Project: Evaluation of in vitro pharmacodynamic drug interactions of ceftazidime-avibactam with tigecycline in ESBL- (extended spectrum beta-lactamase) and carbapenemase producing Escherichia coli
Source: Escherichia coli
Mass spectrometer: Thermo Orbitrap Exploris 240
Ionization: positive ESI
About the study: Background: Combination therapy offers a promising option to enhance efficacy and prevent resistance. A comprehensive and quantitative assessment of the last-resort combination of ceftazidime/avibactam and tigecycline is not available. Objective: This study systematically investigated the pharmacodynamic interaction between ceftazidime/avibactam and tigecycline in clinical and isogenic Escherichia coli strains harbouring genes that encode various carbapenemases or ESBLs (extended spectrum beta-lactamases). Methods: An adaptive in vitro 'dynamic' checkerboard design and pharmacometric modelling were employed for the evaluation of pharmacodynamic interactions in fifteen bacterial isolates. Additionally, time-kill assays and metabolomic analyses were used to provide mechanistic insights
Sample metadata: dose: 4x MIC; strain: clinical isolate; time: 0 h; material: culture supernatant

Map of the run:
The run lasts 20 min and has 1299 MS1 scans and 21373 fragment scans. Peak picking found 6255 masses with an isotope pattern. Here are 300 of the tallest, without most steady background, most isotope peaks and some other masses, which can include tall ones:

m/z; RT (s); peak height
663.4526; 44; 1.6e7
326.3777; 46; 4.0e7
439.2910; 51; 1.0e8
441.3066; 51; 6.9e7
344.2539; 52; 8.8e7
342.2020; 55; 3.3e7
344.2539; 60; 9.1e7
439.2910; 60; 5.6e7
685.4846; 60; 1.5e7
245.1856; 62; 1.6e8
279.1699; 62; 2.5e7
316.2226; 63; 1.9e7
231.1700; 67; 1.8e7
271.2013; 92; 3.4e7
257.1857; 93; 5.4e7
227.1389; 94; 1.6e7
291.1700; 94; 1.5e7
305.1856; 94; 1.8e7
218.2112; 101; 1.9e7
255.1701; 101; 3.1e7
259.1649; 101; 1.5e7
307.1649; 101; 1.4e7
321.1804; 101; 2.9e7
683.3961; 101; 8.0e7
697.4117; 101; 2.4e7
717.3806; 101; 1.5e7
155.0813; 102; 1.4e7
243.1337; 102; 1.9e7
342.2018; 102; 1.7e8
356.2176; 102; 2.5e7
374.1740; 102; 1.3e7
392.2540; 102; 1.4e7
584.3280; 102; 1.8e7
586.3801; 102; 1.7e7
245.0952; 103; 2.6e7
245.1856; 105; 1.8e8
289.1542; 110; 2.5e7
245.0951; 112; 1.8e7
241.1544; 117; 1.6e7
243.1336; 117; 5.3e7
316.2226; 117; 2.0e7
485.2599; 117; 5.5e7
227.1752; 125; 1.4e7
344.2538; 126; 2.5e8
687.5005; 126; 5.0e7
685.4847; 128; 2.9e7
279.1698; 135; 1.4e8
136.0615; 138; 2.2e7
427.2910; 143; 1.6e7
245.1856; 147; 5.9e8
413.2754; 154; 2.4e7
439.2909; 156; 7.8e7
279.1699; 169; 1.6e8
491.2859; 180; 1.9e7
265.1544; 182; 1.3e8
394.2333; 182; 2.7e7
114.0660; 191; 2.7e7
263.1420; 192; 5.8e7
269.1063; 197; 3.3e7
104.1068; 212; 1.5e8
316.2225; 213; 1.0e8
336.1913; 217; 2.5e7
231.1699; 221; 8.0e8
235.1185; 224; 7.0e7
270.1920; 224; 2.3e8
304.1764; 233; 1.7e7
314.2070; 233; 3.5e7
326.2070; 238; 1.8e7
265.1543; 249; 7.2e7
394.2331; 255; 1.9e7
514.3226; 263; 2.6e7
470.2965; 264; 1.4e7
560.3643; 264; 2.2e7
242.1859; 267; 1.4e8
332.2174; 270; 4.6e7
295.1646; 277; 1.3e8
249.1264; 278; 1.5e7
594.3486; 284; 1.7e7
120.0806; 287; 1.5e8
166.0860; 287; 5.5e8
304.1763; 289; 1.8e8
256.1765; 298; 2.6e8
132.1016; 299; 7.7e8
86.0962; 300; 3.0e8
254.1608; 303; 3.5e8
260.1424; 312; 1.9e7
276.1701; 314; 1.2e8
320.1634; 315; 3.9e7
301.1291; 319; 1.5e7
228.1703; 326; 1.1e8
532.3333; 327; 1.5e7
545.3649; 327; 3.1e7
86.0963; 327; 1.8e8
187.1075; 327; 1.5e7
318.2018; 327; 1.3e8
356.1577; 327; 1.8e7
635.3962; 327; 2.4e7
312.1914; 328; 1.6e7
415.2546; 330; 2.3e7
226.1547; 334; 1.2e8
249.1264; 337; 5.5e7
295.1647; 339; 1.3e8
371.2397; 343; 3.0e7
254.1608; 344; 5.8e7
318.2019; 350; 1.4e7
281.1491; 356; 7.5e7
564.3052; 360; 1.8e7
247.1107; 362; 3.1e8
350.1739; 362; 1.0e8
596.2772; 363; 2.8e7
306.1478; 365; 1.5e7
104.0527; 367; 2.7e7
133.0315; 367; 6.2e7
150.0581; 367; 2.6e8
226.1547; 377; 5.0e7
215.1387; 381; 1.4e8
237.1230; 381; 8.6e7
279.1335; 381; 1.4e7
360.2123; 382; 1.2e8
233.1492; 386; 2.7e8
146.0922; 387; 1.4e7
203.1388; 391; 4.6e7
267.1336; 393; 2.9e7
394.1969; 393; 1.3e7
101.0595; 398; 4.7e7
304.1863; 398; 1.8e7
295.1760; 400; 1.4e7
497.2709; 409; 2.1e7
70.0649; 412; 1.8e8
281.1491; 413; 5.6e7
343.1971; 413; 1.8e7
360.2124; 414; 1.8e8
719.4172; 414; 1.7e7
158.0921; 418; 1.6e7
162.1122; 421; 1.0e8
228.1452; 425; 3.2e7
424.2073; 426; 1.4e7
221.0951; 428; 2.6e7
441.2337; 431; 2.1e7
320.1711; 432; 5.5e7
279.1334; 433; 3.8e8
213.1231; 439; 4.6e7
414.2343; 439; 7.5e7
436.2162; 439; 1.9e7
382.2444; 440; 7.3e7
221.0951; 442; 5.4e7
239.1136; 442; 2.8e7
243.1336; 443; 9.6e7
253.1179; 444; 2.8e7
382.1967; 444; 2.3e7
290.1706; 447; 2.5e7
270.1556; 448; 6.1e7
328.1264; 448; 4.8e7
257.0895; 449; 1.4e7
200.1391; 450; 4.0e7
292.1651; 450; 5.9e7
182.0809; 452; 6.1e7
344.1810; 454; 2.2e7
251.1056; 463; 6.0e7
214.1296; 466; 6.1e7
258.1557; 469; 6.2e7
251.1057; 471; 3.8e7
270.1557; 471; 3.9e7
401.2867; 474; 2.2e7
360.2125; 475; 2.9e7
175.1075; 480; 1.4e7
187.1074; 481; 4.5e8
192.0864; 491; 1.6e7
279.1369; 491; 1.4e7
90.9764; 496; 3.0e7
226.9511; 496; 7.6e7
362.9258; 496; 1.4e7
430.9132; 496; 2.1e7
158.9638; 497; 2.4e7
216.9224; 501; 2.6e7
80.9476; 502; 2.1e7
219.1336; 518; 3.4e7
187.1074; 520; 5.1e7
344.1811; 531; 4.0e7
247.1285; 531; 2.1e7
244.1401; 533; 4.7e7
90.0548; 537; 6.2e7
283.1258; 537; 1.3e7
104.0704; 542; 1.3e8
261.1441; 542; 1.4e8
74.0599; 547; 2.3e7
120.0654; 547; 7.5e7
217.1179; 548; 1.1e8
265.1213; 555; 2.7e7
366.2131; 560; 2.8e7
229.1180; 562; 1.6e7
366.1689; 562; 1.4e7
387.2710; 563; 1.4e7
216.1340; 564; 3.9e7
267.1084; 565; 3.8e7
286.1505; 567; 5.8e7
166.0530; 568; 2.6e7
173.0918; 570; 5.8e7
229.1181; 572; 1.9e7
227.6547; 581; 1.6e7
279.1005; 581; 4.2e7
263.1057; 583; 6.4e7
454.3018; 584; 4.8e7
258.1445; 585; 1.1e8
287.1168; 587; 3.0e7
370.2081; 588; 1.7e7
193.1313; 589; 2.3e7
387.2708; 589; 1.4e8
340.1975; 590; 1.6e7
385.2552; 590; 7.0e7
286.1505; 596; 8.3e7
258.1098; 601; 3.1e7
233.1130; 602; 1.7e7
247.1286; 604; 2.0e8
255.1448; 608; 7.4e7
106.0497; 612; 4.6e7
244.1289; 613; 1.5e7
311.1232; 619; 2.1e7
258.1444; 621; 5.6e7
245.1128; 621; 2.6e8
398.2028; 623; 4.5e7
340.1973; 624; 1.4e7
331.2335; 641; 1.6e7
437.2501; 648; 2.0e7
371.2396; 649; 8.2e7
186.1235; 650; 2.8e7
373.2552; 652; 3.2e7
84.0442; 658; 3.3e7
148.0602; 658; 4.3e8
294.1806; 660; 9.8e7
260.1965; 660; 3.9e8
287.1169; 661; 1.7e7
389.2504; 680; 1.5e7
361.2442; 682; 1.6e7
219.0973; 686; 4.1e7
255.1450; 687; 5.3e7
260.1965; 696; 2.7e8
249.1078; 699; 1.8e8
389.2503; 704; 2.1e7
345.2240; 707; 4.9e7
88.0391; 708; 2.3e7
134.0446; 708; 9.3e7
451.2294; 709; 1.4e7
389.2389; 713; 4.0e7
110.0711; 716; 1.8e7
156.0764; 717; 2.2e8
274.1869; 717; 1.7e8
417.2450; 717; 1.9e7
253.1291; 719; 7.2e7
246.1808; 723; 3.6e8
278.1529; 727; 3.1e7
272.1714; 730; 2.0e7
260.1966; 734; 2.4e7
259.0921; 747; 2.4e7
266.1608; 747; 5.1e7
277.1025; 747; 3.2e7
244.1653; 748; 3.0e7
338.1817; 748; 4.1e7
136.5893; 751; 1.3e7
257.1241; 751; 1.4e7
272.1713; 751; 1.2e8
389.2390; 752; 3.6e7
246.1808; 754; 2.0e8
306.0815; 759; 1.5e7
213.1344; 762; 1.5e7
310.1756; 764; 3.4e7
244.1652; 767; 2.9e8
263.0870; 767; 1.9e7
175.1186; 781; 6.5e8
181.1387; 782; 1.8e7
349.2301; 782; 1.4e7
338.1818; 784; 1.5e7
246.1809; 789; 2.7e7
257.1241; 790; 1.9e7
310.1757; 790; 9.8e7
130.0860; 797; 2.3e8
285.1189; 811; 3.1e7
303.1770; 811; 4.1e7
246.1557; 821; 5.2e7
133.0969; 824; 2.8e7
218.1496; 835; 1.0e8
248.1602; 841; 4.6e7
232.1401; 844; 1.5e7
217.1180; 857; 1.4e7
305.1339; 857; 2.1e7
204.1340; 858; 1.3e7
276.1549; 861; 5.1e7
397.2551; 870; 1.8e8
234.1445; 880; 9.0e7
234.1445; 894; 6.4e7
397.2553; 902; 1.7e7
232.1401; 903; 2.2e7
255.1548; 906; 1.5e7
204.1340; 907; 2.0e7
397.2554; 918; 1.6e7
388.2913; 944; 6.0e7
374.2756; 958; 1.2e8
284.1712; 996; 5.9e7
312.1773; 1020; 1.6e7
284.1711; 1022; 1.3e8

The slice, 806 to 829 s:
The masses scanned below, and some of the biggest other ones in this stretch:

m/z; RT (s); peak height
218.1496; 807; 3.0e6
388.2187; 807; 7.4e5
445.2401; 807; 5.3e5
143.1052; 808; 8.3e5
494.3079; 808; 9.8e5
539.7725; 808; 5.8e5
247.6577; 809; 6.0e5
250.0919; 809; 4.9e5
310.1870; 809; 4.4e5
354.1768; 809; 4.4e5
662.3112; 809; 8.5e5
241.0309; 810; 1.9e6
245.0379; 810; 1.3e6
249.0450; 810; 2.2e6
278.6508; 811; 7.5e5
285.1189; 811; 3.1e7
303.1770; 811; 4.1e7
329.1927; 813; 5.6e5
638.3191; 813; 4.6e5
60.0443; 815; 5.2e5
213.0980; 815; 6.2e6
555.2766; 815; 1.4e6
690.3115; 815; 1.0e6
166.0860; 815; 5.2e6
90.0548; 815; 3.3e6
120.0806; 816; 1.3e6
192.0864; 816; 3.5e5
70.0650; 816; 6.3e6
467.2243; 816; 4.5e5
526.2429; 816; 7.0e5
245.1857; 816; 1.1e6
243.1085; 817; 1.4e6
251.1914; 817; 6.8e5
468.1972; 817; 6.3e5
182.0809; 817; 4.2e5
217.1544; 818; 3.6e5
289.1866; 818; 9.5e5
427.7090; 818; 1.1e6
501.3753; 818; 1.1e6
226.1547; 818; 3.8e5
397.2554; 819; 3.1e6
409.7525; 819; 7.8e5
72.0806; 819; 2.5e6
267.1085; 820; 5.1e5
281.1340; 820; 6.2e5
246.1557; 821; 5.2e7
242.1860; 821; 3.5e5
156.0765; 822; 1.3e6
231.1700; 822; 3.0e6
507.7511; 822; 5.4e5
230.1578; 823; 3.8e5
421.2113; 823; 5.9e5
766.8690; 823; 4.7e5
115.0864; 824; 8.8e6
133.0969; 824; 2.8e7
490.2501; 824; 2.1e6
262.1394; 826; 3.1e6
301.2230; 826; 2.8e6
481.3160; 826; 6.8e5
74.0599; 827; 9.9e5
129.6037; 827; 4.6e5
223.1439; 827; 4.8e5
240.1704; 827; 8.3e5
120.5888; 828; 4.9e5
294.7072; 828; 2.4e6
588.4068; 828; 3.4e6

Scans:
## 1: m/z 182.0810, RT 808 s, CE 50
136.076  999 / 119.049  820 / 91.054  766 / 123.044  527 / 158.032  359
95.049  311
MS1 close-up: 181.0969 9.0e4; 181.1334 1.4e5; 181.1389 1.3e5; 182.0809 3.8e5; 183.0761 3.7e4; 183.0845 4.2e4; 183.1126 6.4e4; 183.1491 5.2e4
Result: C9H11NO3, seen as [M+H]+. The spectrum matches Tyrosine, NC(Cc1ccc(O)cc1)C(=O)O (MSI level 2). (Organic acids and derivatives / Carboxylic acids and derivatives).
Peaks:
136.076 C8H10NO+ tyrosine immonium
123.044 C7H7O2+
119.049 C8H7O+
95.049 C6H7O+ (*c1ccc(O)cc1)
91.054 C7H7+ benzyl/tropylium

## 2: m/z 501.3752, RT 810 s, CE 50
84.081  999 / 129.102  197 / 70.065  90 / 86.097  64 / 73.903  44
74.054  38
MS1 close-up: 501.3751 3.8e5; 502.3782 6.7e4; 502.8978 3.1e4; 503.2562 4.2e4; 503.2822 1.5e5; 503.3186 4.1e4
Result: The ion is C24H49N6O5+. Likely class: Polypeptides.
Peaks:
129.102 C6H13N2O+
86.097 C5H12N+
84.081 C5H10N+
70.065 C4H8N+

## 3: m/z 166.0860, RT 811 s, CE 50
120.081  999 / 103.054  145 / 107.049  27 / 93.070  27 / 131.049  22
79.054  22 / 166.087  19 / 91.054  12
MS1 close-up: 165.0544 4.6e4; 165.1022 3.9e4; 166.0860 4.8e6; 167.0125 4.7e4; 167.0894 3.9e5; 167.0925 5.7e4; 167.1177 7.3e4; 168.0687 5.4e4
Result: Neutral formula C9H11NO2 ([M+H]+); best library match Phenylalanine, SMILES c1ccccc1CC(N)C(=O)O. Class: Organic acids and derivatives > Carboxylic acids and derivatives.
Peaks:
166.087 precursor
131.049 C9H7O+
120.081 C8H10N+
107.049 C7H7O+
103.054 C8H7+
93.070 C7H9+
91.054 C7H7+
79.054 C6H7+

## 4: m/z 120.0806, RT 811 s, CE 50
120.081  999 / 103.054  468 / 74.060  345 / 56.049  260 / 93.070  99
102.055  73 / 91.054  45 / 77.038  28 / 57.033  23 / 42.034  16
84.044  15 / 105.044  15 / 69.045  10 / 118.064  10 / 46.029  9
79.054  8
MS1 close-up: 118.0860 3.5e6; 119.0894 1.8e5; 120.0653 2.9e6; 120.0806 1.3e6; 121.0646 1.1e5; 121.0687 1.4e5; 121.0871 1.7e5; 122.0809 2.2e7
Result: The ion is C8H10N+. May be an in-source fragment.
Peaks:
120.081 precursor
103.054 C8H7+
93.070 C7H9+
91.054 C7H7+
77.038 C6H5+
56.049 C3H6N+

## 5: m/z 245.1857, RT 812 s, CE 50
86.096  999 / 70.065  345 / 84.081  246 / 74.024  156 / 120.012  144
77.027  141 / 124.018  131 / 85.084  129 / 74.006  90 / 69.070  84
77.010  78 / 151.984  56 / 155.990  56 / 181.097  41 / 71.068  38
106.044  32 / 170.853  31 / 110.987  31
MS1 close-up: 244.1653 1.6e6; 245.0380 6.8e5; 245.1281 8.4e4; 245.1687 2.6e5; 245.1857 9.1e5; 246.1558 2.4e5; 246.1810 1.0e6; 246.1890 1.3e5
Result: Likely formula C12H24N2O3 ([M+H]+, ion C12H25N2O3+). Likely class: Carboxylic acids and derivatives.
Peaks:
86.096 C5H12N+
84.081 C5H10N+
74.024 C2H4NO2+
70.065 C4H8N+
69.070 C5H9+

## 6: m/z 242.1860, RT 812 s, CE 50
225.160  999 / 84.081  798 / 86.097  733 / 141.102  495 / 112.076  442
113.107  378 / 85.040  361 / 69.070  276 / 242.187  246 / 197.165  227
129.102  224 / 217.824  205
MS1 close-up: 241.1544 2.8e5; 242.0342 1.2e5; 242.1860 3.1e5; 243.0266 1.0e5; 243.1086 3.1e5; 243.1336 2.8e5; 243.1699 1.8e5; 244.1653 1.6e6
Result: Likely formula C12H23N3O2 ([M+H]+, ion C12H24N3O2+).
Peaks:
242.187 precursor
225.160 C12H21N2O2+
197.165 C11H21N2O+
141.102 C7H13N2O+
129.102 C6H13N2O+
113.107 C6H13N2+
112.076 C6H10NO+
86.097 C5H12N+
85.040 C3H5N2O+
84.081 C5H10N+
69.070 C5H9+
Structure candidates for C12H23N3O2 [M+H]+, most likely first:
23% 3-(4-aminobutyl)-6-(2-methylpropyl)piperazine-2,5-dione, CC(C)CC1NC(=O)C(CCCCN)NC1=O
4% 3-(4-aminobutyl)-6-[(2S)-butan-2-yl]piperazine-2,5-dione, CCC(C)C1NC(=O)C(CCCCN)NC1=O (in silico)
73% other

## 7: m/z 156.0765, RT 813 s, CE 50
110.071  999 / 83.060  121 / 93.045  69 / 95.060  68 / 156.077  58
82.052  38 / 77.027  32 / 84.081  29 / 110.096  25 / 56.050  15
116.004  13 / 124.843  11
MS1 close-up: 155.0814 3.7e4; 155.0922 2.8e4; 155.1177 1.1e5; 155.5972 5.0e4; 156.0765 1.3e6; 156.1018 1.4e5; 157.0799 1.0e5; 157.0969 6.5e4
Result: Level 2: histidine | C6H9N3O2 | [M+H]+ | C(=O)(O)C(N)Cc1cnc[nH]1. Belongs to Organic acids and derivatives / Carboxylic acids and derivatives.
Peaks:
156.077 precursor
110.071 C5H8N3+ histidine immonium
95.060 C5H7N2+
93.045 C5H5N2+
83.060 C4H7N2+ (*Cc1cnc[nH]1)
56.050 C3H6N+

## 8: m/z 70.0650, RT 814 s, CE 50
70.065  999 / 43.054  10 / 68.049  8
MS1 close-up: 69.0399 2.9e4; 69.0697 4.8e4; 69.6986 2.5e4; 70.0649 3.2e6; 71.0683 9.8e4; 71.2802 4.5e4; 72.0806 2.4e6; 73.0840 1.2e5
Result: The ion is C4H8N+. May be an in-source fragment.
Peaks:
70.065 precursor
43.054 C3H7+

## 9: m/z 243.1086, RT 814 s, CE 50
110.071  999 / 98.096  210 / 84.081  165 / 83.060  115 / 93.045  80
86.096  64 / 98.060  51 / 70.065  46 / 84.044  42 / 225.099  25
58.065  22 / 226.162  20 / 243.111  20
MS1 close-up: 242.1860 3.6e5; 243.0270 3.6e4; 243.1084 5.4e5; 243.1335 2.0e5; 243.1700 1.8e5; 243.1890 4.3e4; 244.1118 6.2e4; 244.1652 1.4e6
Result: The ion is C9H15N4O4+. Likely class: Carboxylic acids and derivatives.
Peaks:
243.111 precursor
110.071 C5H8N3+
98.096 C6H12N+
98.060 C5H8NO+
93.045 C5H5N2+
86.096 C5H12N+
84.081 C5H10N+
84.044 C4H6NO+
83.060 C4H7N2+
70.065 C4H8N+

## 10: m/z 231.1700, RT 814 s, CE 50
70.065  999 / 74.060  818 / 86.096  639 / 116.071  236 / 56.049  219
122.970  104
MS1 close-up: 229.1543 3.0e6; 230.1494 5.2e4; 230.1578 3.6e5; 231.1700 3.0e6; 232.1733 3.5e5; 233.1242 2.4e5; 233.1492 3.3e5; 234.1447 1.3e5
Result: Likely formula C11H22N2O3 ([M+H]+, ion C11H23N2O3+). Likely class: Carboxylic acids and derivatives.
Peaks:
116.071 C5H10NO2+
86.096 C5H12N+
74.060 C3H8NO+
70.065 C4H8N+
56.049 C3H6N+

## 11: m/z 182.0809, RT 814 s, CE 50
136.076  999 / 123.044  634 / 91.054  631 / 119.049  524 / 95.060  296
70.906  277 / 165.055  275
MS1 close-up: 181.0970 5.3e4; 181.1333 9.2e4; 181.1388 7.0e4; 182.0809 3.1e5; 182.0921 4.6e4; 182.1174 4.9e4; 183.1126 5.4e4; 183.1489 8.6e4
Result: [M+H]+, C9H11NO3, NC(Cc1ccc(O)cc1)C(=O)O, Tyrosine [level 2]. Compound class: Carboxylic acids and derivatives.
Peaks:
165.055 C9H9O3+
136.076 C8H10NO+
123.044 C7H7O2+
119.049 C8H7O+
91.054 C7H7+

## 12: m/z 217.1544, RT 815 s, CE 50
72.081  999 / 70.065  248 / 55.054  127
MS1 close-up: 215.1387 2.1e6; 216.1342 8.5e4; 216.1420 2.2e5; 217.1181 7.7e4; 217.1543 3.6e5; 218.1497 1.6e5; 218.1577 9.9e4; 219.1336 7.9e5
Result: Likely formula C10H20N2O3 ([M+H]+, ion C10H21N2O3+). Likely class: Carboxylic acids and derivatives.
Peaks:
72.081 C4H10N+
70.065 C4H8N+
55.054 C4H7+
Structure candidates for C10H20N2O3 [M+H]+, most likely first:
15% Valylvaline, CC(C)C(N)C(=O)NC(C(=O)O)C(C)C
85% other

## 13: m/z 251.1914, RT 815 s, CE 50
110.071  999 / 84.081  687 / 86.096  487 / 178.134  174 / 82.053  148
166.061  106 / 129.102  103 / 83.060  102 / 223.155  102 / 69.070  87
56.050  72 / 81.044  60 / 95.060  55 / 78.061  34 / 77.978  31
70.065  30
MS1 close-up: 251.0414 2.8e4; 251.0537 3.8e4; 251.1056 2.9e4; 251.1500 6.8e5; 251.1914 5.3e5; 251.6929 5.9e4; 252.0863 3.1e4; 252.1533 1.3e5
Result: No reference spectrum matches. No confident formula. Fragments with one fitting formula: 86.096 C5H12N+. Possible markers: 86.096 (leucine or isoleucine immonium). The spectrum may be mixed.

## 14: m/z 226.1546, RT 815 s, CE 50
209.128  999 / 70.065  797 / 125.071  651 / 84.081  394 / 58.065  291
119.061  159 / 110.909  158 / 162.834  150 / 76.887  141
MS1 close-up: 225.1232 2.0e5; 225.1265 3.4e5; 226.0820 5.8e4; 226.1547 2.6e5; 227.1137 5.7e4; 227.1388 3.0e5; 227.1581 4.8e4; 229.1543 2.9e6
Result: Likely formula C11H19N3O2 ([M+H]+, ion C11H20N3O2+). Likely class: Carboxylic acids and derivatives.
Peaks:
209.128 C11H17N2O2+
125.071 C6H9N2O+
84.081 C5H10N+
70.065 C4H8N+
58.065 C3H8N+

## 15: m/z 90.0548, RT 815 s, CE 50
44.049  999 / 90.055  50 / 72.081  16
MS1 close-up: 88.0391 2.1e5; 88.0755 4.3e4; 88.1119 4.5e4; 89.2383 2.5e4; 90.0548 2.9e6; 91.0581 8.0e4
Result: Tentatively Alanine, CC(N)C(=O)O (C3H7NO2, [M+H]+). Likely class: Carboxylic acids and derivatives.
Peaks:
90.055 precursor
44.049 C2H6N+
Structure candidates for C3H7NO2 [M+H]+, most likely first:
51% Alanine, CC(N)C(=O)O
13% Sarcosine, CNCC(=O)O
36% other

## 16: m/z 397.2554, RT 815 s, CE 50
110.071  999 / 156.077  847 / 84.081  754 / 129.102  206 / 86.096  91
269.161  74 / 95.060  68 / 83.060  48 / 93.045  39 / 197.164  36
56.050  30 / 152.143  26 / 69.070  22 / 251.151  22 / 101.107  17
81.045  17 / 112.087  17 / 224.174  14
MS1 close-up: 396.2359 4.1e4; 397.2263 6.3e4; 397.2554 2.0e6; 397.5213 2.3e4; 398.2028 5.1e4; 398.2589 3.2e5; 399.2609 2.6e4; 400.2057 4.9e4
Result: [M+H]+ of C18H32N6O4; a weak lead is CC(C)CC(NC(=O)C(Cc1cnc[nH]1)NC(=O)C(N)CCCCN)C(=O)O or something close to it. Likely class: Polypeptides.
Peaks:
269.161 C12H21N4O3+
156.077 C6H10N3O2+
129.102 C6H13N2O+
110.071 C5H8N3+
95.060 C5H7N2+
86.096 C5H12N+
84.081 C5H10N+
83.060 C4H7N2+

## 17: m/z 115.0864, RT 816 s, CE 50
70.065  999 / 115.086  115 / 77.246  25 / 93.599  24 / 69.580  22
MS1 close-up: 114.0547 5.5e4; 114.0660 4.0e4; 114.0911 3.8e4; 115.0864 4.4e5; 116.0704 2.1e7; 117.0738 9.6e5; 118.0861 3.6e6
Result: The ion is C5H11N2O+. Likely class: Carboxylic acids and derivatives. A better scan would help confirm this.
Peaks:
115.086 precursor
70.065 C4H8N+

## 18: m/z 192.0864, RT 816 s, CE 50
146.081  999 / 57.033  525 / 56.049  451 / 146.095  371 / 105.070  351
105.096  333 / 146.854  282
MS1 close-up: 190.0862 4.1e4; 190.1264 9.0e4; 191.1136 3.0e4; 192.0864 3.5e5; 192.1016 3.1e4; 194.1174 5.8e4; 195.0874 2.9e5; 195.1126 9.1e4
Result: Likely formula C7H13NO5 ([M+H]+, ion C7H14NO5+). Likely class: Carboxylic acids and derivatives.
Peaks:
146.081 C6H12NO3+
57.033 C3H5O+
56.049 C3H6N+
Structure candidates for C7H13NO5 [M+H]+, most likely first:
9% CC(NC(C(=O)O)C(C)O)C(=O)O
9% N-lactoylthreonine, CC(O)C(=O)NC(C(=O)O)C(C)O
7% 2-amino-4-(2-hydroxypropanoyloxy)butanoic acid, CC(O)C(=O)OCCC(N)C(=O)O
4% 2-amino-3-(2-hydroxypropanoyloxy)butanoic acid, CC(O)C(=O)OC(C)C(N)C(=O)O
71% other

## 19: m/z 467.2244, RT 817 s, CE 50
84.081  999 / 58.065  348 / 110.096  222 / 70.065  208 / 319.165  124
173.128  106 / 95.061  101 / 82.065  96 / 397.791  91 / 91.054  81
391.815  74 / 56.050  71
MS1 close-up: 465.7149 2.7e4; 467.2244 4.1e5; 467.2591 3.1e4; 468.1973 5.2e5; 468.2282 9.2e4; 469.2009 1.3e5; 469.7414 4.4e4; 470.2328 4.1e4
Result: [M+H]+ of C20H30N6O7; a weak lead is Arg-Glu-Tyr, NC(N)=NCCCC(N)C(=O)NC(CCC(=O)O)C(=O)NC(Cc1ccc(O)cc1)C(=O)O or something close to it. Likely class: Polypeptides. A better scan would help confirm this.
Peaks:
173.128 C8H17N2O2+
110.096 C7H12N+
95.061 C5H7N2+
91.054 C7H7+
84.081 C5H10N+
82.065 C5H8N+
70.065 C4H8N+
58.065 C3H8N+
56.050 C3H6N+
Structure candidates for C20H30N6O7 [M+H]+, most likely first:
21% Arg-Glu-Tyr, NC(N)=NCCCC(N)C(=O)NC(CCC(=O)O)C(=O)NC(Cc1ccc(O)cc1)C(=O)O
3% Glu-Arg-Tyr, NC(N)=NCCCC(NC(=O)C(N)CCC(=O)O)C(=O)NC(Cc1ccc(O)cc1)C(=O)O
76% other

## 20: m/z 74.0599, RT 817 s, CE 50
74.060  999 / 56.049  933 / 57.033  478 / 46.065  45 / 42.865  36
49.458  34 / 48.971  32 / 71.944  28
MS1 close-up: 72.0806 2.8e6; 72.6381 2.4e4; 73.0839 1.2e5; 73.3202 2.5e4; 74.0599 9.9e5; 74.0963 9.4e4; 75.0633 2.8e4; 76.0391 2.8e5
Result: The ion is C3H8NO+. May be an in-source fragment.
Peaks:
74.060 precursor
57.033 C3H5O+
56.049 C3H6N+
46.065 C2H8N+

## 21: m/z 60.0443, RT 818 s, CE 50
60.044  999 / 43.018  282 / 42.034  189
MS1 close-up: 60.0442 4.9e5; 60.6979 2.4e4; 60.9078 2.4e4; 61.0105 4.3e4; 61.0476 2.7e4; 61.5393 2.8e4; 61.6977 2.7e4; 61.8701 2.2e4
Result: The ion is C2H6NO+. Likely class: Carboximidic acids and derivatives. May be an in-source fragment.
Peaks:
60.044 precursor
43.018 C2H3O+
42.034 C2H4N+

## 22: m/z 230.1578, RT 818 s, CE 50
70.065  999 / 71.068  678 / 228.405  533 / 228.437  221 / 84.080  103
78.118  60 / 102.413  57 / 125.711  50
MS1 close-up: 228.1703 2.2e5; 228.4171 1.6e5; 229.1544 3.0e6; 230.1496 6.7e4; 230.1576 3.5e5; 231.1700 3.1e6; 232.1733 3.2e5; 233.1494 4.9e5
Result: The ion is C11H21N2O3+. What was isolated is the M+1 isotope of that ion.

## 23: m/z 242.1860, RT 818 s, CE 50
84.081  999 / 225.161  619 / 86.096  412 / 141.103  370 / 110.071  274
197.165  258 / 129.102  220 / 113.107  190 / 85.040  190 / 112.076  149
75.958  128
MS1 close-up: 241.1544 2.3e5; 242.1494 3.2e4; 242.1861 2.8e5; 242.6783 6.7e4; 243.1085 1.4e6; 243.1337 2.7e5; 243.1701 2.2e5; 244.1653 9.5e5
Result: Likely formula C12H23N3O2 ([M+H]+, ion C12H24N3O2+).
Peaks:
197.165 C11H21N2O+
141.103 C7H13N2O+
129.102 C6H13N2O+
113.107 C6H13N2+
112.076 C6H10NO+
110.071 C5H8N3+
86.096 C5H12N+
85.040 C3H5N2O+
84.081 C5H10N+
Structure candidates for C12H23N3O2 [M+H]+, most likely first:
24% 3-(4-aminobutyl)-6-(2-methylpropyl)piperazine-2,5-dione, CC(C)CC1NC(=O)C(CCCCN)NC1=O
4% 3-(4-aminobutyl)-6-[(2S)-butan-2-yl]piperazine-2,5-dione, CCC(C)C1NC(=O)C(CCCCN)NC1=O (in silico)
72% other

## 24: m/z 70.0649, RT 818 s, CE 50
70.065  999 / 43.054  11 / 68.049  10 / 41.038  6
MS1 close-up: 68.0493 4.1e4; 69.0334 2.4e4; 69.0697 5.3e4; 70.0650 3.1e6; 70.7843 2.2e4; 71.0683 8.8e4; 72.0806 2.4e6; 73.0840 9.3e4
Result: The ion is C4H8N+.
Peaks:
70.065 precursor
43.054 C3H7+
41.038 C3H5+

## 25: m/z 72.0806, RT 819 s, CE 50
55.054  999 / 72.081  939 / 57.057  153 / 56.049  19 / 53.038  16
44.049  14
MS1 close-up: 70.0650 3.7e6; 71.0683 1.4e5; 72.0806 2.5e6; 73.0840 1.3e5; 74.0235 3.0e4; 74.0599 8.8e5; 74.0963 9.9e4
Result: The ion is C4H10N+.
Peaks:
72.081 precursor
55.054 C4H7+

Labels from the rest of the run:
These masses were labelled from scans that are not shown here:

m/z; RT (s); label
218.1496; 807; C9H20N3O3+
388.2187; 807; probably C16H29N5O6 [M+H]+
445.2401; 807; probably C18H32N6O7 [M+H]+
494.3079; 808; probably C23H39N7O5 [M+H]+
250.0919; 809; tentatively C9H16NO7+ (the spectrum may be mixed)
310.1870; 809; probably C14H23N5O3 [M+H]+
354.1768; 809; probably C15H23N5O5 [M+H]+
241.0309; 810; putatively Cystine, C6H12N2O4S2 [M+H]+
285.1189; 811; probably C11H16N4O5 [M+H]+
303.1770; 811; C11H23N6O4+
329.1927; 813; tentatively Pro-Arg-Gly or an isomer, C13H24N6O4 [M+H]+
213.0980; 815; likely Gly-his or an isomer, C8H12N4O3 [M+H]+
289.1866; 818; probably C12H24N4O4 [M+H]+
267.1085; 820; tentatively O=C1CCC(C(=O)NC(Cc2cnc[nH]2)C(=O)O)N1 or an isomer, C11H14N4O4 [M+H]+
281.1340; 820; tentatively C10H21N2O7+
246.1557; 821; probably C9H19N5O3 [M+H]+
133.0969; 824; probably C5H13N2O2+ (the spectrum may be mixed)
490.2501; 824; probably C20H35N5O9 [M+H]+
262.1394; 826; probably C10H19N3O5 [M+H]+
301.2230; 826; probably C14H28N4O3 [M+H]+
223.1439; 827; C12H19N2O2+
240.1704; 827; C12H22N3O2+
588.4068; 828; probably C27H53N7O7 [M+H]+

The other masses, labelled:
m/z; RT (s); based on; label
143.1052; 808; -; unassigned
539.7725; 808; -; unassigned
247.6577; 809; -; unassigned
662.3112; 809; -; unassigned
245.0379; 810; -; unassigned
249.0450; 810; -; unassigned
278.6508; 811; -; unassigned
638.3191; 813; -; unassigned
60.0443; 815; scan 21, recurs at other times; C2H6NO+ (perhaps background, or a peak's tail)
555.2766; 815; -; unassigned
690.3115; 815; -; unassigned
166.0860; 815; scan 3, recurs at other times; putatively Phenylalanine, C9H11NO2 [M+H]+ (perhaps background, or a peak's tail)
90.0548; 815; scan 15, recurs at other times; tentatively Alanine, C3H7NO2 [M+H]+ (perhaps background, or a peak's tail)
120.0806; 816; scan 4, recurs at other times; C8H10N+ (perhaps background, or a peak's tail)
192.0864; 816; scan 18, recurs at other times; probably C7H13NO5 [M+H]+ (perhaps background, or a peak's tail)
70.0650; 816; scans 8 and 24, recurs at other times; C4H8N+ (perhaps background, or a peak's tail)
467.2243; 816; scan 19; tentatively Arg-Glu-Tyr or an isomer, C20H30N6O7 [M+H]+
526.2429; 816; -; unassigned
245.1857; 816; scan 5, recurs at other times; probably C12H24N2O3 [M+H]+ (perhaps background, or a peak's tail)
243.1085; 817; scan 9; C9H15N4O4+
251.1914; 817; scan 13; unassigned
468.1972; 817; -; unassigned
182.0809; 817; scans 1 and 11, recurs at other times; putatively Tyrosine, C9H11NO3 [M+H]+ (perhaps background, or a peak's tail)
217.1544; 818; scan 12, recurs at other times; probably C10H20N2O3 [M+H]+ (perhaps background, or a peak's tail)
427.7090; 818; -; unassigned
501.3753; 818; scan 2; C24H49N6O5+
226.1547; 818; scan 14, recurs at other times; probably C11H19N3O2 [M+H]+ (perhaps background, or a peak's tail)
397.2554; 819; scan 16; tentatively CC(C)CC(NC(=O)C(Cc1cnc[nH]1)NC(=O)C(N)CCCCN)C(=O)O or an isomer, C18H32N6O4 [M+H]+
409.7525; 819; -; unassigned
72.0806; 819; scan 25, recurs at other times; C4H10N+ (perhaps background, or a peak's tail)
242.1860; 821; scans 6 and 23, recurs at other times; probably C12H23N3O2 [M+H]+ (perhaps background, or a peak's tail)
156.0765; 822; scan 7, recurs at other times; putatively histidine, C6H9N3O2 [M+H]+ (perhaps background, or a peak's tail)
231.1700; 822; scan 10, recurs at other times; probably C11H22N2O3 [M+H]+ (perhaps background, or a peak's tail)
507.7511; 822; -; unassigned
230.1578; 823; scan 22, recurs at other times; perhaps an isotope peak of C11H21N2O3+ (perhaps background, or a peak's tail)
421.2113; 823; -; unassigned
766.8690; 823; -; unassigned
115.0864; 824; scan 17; probably C5H11N2O+
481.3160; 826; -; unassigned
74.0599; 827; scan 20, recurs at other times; C3H8NO+ (perhaps background, or a peak's tail)
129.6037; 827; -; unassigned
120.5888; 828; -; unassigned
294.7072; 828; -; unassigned